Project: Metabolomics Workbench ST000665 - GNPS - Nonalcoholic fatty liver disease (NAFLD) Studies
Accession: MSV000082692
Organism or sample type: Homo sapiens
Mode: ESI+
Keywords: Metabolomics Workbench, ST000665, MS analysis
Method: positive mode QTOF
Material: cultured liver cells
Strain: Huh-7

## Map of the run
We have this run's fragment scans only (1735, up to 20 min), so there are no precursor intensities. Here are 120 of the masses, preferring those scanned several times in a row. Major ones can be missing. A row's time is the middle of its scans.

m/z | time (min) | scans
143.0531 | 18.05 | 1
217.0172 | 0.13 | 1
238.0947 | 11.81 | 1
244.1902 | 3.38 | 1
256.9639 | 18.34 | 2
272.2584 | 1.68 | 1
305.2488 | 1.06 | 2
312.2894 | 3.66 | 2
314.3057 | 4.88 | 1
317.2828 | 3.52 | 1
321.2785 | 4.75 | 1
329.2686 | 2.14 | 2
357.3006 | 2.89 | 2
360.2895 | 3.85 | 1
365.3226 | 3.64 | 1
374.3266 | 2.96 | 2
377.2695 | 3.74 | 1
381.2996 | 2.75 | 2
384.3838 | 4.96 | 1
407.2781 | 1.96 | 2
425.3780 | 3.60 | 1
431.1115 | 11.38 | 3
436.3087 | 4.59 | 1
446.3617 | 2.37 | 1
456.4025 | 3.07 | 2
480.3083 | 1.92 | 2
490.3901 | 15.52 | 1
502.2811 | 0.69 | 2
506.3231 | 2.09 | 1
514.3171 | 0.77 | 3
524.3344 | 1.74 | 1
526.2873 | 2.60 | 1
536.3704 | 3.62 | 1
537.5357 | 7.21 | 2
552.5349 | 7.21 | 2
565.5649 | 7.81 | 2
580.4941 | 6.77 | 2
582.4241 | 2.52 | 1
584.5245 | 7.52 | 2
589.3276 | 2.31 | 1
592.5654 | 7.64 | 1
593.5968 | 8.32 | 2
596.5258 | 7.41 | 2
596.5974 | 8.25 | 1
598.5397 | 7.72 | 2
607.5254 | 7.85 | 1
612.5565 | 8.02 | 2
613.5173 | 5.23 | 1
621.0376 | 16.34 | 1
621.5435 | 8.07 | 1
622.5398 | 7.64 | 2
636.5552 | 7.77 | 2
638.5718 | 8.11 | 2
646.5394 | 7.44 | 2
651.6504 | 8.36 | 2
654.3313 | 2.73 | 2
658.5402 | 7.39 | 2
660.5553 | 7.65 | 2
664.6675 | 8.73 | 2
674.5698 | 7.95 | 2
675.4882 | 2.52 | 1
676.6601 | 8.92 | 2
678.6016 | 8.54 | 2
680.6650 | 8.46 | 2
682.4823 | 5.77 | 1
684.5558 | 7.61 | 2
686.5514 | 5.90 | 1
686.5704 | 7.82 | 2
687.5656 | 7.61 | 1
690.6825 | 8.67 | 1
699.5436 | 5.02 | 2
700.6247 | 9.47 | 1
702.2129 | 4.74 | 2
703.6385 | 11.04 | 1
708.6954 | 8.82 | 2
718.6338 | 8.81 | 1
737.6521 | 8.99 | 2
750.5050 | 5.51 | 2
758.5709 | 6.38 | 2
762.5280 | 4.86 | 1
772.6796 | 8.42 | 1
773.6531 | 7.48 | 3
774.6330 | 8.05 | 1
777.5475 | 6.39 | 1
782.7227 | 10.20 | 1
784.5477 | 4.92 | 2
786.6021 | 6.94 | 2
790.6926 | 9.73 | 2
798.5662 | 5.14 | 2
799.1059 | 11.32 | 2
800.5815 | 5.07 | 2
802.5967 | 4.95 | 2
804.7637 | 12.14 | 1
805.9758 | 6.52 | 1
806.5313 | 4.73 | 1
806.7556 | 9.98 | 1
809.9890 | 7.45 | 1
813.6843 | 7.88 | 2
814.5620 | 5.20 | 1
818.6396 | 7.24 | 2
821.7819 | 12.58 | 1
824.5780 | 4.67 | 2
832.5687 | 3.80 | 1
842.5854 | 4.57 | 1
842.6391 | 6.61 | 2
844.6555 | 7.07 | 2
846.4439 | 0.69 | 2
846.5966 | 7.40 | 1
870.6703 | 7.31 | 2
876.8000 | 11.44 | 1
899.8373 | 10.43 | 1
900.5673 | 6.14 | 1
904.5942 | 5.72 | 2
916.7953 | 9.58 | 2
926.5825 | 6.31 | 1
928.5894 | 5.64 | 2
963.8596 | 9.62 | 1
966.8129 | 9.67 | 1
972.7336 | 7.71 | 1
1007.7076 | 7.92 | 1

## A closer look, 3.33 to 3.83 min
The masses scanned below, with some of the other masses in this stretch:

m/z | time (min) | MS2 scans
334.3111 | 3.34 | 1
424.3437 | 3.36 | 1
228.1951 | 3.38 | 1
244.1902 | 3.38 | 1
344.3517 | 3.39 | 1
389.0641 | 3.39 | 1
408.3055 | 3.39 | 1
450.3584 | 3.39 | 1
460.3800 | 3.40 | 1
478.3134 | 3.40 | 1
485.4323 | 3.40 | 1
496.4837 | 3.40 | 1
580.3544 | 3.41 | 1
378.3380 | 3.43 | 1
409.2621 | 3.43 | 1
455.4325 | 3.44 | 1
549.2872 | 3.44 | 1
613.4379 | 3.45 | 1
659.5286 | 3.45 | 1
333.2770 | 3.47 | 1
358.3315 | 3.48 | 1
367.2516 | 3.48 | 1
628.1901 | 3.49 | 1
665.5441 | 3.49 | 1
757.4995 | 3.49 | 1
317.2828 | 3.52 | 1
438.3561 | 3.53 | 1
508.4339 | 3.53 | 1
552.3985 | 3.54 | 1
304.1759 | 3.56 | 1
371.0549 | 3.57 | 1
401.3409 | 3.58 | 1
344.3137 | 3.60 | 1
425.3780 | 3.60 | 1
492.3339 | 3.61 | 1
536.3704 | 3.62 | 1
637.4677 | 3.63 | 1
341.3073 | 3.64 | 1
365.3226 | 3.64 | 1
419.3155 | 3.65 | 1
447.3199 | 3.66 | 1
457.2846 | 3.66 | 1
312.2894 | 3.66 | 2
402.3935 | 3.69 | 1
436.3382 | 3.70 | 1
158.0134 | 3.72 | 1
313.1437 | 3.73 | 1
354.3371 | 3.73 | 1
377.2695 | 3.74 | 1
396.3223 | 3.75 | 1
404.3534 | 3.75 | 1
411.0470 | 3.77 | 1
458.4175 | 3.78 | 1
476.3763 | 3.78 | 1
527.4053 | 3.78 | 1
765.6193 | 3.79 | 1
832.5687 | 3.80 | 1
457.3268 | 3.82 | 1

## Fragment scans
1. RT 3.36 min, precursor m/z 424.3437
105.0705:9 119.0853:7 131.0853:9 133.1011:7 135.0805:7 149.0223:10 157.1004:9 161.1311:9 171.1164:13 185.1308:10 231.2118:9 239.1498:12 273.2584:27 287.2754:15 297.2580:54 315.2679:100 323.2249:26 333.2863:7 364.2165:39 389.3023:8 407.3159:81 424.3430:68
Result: C25H46NO4+; most likely C25H42O4 as [M+NH4]+. No structure assigned. (p = 0.91).
Peaks:
  m/z 424.3430 C25H46NO4+ (precursor)
  m/z 407.3159 C25H43O4+ (NH3 lost)
  m/z 315.2679 C22H35O+
  m/z 297.2580 C22H33+
  m/z 287.2754 C21H35+
  m/z 273.2584 C20H33+
  m/z 231.2118 C17H27+
  m/z 171.1164 C13H15+
  m/z 135.0805 C9H11O+
  m/z 133.1011 C10H13+
  m/z 131.0853 C10H11+
  m/z 119.0853 C9H11+
  m/z 105.0705 C8H9+

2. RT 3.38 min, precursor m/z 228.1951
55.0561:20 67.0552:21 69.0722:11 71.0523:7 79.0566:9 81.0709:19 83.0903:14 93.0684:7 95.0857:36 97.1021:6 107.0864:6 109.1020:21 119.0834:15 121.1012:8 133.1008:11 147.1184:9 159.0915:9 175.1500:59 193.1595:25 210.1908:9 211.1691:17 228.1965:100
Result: Ion formula C13H26NO2+; adduct and structure open.

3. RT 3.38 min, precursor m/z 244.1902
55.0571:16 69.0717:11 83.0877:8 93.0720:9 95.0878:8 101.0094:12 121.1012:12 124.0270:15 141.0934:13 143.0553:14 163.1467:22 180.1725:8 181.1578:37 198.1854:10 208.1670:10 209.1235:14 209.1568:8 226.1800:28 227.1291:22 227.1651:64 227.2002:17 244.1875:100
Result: Losses from the precursor: NH3 to 227.1651, H2O to 226.1800, CH2O2 to 198.1854. No formula scored well. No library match.

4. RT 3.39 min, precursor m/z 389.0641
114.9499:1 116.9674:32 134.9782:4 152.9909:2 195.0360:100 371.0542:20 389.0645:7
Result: The ion at 195.0360 would be the monomer if this is a proton-bound dimer. Losses from the precursor: H2O to 371.0542. No formula scored well. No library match.

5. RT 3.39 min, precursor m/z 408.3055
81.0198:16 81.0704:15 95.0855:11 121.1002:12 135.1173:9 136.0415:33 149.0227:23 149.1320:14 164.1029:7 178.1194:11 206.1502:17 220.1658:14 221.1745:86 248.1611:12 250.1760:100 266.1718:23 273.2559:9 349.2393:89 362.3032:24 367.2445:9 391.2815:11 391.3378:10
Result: Losses from the precursor: NH3 to 391.2815. By mass alone: 149.1320 C11H17+, 135.1173 C10H15+, 95.0855 C7H11+, 81.0704 C6H9+. No formula scored well. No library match.

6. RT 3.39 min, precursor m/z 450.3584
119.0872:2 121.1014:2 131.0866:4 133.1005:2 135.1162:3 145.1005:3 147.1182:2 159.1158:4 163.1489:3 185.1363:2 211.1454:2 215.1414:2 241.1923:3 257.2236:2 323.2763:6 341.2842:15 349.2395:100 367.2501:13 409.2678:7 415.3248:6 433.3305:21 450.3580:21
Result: Best ion formula, uncertain: C27H48NO4+. (p = 0.84).
Peaks:
  m/z 450.3580 C27H48NO4+ (precursor)
  m/z 433.3305 C27H45O4+ (NH3 lost)
  m/z 349.2395 C21H33O4+
  m/z 341.2842 C24H37O+
  m/z 131.0866 C10H11+
Candidates for C27H44O4 [M+NH4]+, with the chance of each:
  11% Calcitetrol, C=C1C(=CC=C2CCCC3(C)C2CCC3C(C)CCC(O)C(C)(C)O)CC(O)CC1O
  4% 1alpha,23S,25-trihydroxycholecalciferol, C=C1C(=CC=C2CCCC3(C)C2CCC3C(C)CC(O)CC(C)(C)O)CC(O)CC1O
  85% something else

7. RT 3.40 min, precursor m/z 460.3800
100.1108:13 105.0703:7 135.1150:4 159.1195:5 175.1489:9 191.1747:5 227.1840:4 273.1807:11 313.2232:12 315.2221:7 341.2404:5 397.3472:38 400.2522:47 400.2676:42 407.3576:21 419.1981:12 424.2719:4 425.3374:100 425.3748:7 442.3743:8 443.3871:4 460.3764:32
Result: Best ion formula, uncertain: C29H50NO3+. This scan alone may not settle the call.

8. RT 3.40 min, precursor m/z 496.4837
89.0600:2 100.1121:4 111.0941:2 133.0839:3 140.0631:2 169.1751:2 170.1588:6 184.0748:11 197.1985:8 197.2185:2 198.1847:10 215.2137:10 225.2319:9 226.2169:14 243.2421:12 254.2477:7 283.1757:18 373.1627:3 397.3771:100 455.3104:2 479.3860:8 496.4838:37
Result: Formula candidates: C30H62N3O2+, score 0.14. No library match.

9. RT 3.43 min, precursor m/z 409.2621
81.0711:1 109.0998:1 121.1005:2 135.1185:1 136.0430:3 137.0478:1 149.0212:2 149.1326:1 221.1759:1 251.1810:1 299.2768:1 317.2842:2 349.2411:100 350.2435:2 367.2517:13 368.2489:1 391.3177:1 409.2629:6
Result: Losses from the precursor: C2H2O to 367.2517, C2H4O2 to 349.2411. No formula scored well. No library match.

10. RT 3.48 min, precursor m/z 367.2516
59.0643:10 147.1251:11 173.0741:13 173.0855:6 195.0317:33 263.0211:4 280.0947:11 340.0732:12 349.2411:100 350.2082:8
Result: Losses from the precursor: H2O to 349.2411. By mass alone: 147.1251 C5H15N4O+. Formula candidates: C19H35N4OS+, score 0.39. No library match.

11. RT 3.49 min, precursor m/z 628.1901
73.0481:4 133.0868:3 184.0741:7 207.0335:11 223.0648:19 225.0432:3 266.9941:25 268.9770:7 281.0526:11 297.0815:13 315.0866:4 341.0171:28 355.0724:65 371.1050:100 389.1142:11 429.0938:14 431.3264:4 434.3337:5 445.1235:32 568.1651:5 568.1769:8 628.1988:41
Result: No formula scored well. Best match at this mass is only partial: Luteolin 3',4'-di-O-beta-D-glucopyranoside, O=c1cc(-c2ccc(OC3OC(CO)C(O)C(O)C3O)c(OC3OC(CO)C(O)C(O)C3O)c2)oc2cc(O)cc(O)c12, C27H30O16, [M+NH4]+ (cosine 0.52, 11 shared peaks).

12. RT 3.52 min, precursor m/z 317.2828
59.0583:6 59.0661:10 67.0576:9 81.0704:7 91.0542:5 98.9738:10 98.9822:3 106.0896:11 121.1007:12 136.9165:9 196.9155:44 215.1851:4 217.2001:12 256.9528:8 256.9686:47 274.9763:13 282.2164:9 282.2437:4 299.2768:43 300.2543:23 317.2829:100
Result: By mass alone: 121.1007 C9H13+, 91.0542 C7H7+, 81.0704 C6H9+. No formula scored well. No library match.

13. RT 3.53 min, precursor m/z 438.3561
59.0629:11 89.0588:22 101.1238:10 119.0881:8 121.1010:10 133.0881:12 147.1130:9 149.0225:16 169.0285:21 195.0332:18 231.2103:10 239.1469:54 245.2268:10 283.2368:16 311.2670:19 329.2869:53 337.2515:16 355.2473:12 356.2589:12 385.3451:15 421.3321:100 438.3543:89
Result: Losses from the precursor: NH3 to 421.3321. By mass alone: 147.1130 C6H15N2O2+, 121.1010 C9H13+. No formula scored well. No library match.

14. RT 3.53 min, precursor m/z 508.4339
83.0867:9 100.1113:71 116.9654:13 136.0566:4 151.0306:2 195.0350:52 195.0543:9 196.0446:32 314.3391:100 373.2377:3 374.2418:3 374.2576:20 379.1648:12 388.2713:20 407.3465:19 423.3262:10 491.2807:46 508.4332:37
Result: By mass alone: 100.1113 C6H14N+, 83.0867 C6H11+. No formula scored well. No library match.

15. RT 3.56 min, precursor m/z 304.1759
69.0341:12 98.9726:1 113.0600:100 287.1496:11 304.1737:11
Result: Tentatively C=C(C)C(=O)OCCOCCOCCOC(=O)C(=C)C or a related isomer (C14H22O6, [M+NH4]+). (p = 0.52). Likely class: Carboxylic acids and derivatives.
Peaks:
  m/z 304.1737 C14H26NO6+ (precursor)
  m/z 287.1496 C14H23O6+ (NH3 lost)
  m/z 113.0600 C6H9O2+
  m/z 69.0341 C4H5O+
Candidates for C14H22O6 [M+NH4]+, with the chance of each:
  47% C=C(C)C(=O)OCCOCCOCCOC(=O)C(=C)C
  53% something else

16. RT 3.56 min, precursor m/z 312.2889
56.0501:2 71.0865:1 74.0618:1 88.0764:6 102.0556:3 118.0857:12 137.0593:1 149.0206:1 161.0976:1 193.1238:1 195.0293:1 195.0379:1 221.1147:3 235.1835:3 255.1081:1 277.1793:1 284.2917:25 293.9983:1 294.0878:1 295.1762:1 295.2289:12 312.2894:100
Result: By mass alone: 118.0857 C5H12NO2+, 102.0556 C4H8NO2+, 88.0764 C4H10NO+, 71.0865 C5H11+, 56.0501 C3H6N+. No formula scored well. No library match.

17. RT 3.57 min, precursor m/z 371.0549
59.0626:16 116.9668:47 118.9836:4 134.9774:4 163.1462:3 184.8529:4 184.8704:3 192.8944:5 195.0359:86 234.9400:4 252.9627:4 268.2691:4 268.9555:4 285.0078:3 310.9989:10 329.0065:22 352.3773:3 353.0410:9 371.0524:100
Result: Reads as metal adduct ion. (p = 0.78)

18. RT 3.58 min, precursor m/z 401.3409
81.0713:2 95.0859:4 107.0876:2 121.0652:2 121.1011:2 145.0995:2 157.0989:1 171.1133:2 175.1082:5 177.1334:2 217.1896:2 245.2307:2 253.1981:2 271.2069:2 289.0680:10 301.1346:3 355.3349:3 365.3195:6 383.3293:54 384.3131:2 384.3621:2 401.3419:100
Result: Losses from the precursor: 2 H2O to 365.3195. Formula candidates: C27H45O2+, score 0.94. If C27H45O2+: peaks explained: 383.3293 C27H43O+, 365.3195 C27H41+, 355.3349 C26H43+, 121.0652 C8H9O+, 95.0859 C7H11+. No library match.

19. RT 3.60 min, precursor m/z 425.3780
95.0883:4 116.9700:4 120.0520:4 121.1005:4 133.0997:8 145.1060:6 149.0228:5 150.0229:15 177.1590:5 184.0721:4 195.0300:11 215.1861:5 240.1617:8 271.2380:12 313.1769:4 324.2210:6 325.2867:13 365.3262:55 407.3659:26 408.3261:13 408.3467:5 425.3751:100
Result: By mass alone: 121.1005 C9H13+. No formula scored well. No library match.

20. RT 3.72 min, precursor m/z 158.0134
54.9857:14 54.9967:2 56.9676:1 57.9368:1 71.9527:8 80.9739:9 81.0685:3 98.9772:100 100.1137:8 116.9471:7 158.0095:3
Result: Reads as inorganic or metal-containing ion. (p = 0.80)

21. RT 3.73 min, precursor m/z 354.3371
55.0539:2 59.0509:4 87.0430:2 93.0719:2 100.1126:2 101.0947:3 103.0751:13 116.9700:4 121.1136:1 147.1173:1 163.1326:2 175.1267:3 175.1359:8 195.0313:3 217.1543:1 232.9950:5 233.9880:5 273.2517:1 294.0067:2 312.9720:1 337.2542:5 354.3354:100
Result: Best ion formula, uncertain: C22H44NO2+. This scan alone may not settle the call.

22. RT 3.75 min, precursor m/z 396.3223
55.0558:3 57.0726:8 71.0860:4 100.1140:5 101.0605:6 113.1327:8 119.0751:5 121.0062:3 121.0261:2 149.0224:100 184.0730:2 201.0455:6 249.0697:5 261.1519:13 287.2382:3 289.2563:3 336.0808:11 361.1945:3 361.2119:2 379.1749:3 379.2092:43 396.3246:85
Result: By mass alone: 113.1327 C8H17+, 101.0605 C5H9O2+. No formula scored well. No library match.

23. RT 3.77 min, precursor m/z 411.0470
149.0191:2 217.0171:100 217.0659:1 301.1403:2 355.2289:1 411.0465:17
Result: Formula candidates: C16H15N2O9S+, score 0.11. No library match.

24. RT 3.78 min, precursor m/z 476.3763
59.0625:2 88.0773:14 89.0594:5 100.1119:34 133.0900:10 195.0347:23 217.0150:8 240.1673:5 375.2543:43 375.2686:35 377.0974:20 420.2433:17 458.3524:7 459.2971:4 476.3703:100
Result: By mass alone: 100.1119 C6H14N+, 89.0594 C4H9O2+. No formula scored well. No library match.

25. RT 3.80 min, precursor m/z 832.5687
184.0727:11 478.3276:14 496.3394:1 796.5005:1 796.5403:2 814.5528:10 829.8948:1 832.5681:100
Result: C44H83NO11P+; most likely C44H82NO11P as [M+H]+. No structure assigned. (p = 0.79). Likely class: Glycerophospholipids.
Peaks:
  m/z 832.5681 C44H83NO11P+ (precursor)
  m/z 496.3394 C24H51NO7P+
  m/z 478.3276 C24H49NO6P+
  m/z 184.0727 C5H15NO4P+
Candidates for C44H82NO11P [M+H]+, with the chance of each:
  12% p-isopgf2-pc, CCCCCCCCCCCCCCCC(=O)OCC(COP(=O)([O-])OCC[N+](C)(C)C)OC(=O)CCCC=CCC1C(O)CC(O)C1C=CC(O)CCCCC
  4% CCCCCCCCCCCCCCCC(=O)OC(COC(=O)CCCCCCC1C(O)CC(=O)C1C=CC(O)CCCCC)COP(=O)([O-])OCC[N+](C)(C)C
  84% something else

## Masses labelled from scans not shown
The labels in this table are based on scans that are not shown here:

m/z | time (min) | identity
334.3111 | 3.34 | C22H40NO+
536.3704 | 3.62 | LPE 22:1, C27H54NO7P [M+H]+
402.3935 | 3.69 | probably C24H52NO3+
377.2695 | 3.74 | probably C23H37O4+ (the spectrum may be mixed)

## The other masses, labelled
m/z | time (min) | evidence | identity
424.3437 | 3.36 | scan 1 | probably C25H42O4 [M+NH4]+
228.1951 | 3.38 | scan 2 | probably C13H26NO2+
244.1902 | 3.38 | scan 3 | not assigned
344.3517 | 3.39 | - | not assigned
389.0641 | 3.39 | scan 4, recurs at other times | not assigned (perhaps background, or a peak's tail)
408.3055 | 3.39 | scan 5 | not assigned
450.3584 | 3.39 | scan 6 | tentatively C27H48NO4+
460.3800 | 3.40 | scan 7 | tentatively C29H50NO3+
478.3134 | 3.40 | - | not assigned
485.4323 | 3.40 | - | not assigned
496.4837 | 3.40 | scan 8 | not assigned
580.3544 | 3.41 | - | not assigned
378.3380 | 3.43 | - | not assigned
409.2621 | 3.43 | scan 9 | not assigned
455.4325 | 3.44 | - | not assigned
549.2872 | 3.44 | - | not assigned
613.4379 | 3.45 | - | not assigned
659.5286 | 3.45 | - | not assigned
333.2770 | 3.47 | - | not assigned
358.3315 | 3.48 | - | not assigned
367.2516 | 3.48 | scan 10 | not assigned
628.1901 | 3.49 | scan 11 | not assigned
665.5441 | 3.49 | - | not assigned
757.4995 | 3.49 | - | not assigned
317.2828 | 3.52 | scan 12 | not assigned
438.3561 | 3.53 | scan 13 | not assigned
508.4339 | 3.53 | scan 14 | not assigned
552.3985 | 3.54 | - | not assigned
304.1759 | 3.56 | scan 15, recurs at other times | tentatively C=C(C)C(=O)OCCOCCOCCOC(=O)C(=C)C or an isomer, C14H22O6 [M+NH4]+, usually a lab contaminant (perhaps background, or a peak's tail)
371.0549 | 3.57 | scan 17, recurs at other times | probably a metal adduct ion (perhaps background, or a peak's tail)
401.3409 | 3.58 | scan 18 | not assigned
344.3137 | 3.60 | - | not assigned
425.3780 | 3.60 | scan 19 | not assigned
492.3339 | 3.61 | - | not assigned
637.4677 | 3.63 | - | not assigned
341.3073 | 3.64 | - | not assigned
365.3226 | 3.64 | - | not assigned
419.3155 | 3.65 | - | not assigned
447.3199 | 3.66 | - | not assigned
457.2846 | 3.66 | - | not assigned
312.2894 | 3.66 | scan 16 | not assigned
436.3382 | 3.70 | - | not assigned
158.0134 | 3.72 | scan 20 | probably an inorganic or metal-containing ion
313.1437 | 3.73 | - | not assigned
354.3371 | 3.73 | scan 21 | tentatively C22H44NO2+
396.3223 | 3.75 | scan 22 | not assigned
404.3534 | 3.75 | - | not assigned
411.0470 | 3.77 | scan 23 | not assigned
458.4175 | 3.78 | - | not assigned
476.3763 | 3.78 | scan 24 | not assigned
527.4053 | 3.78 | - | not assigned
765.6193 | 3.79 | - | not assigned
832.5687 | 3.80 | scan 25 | probably C44H82NO11P [M+H]+
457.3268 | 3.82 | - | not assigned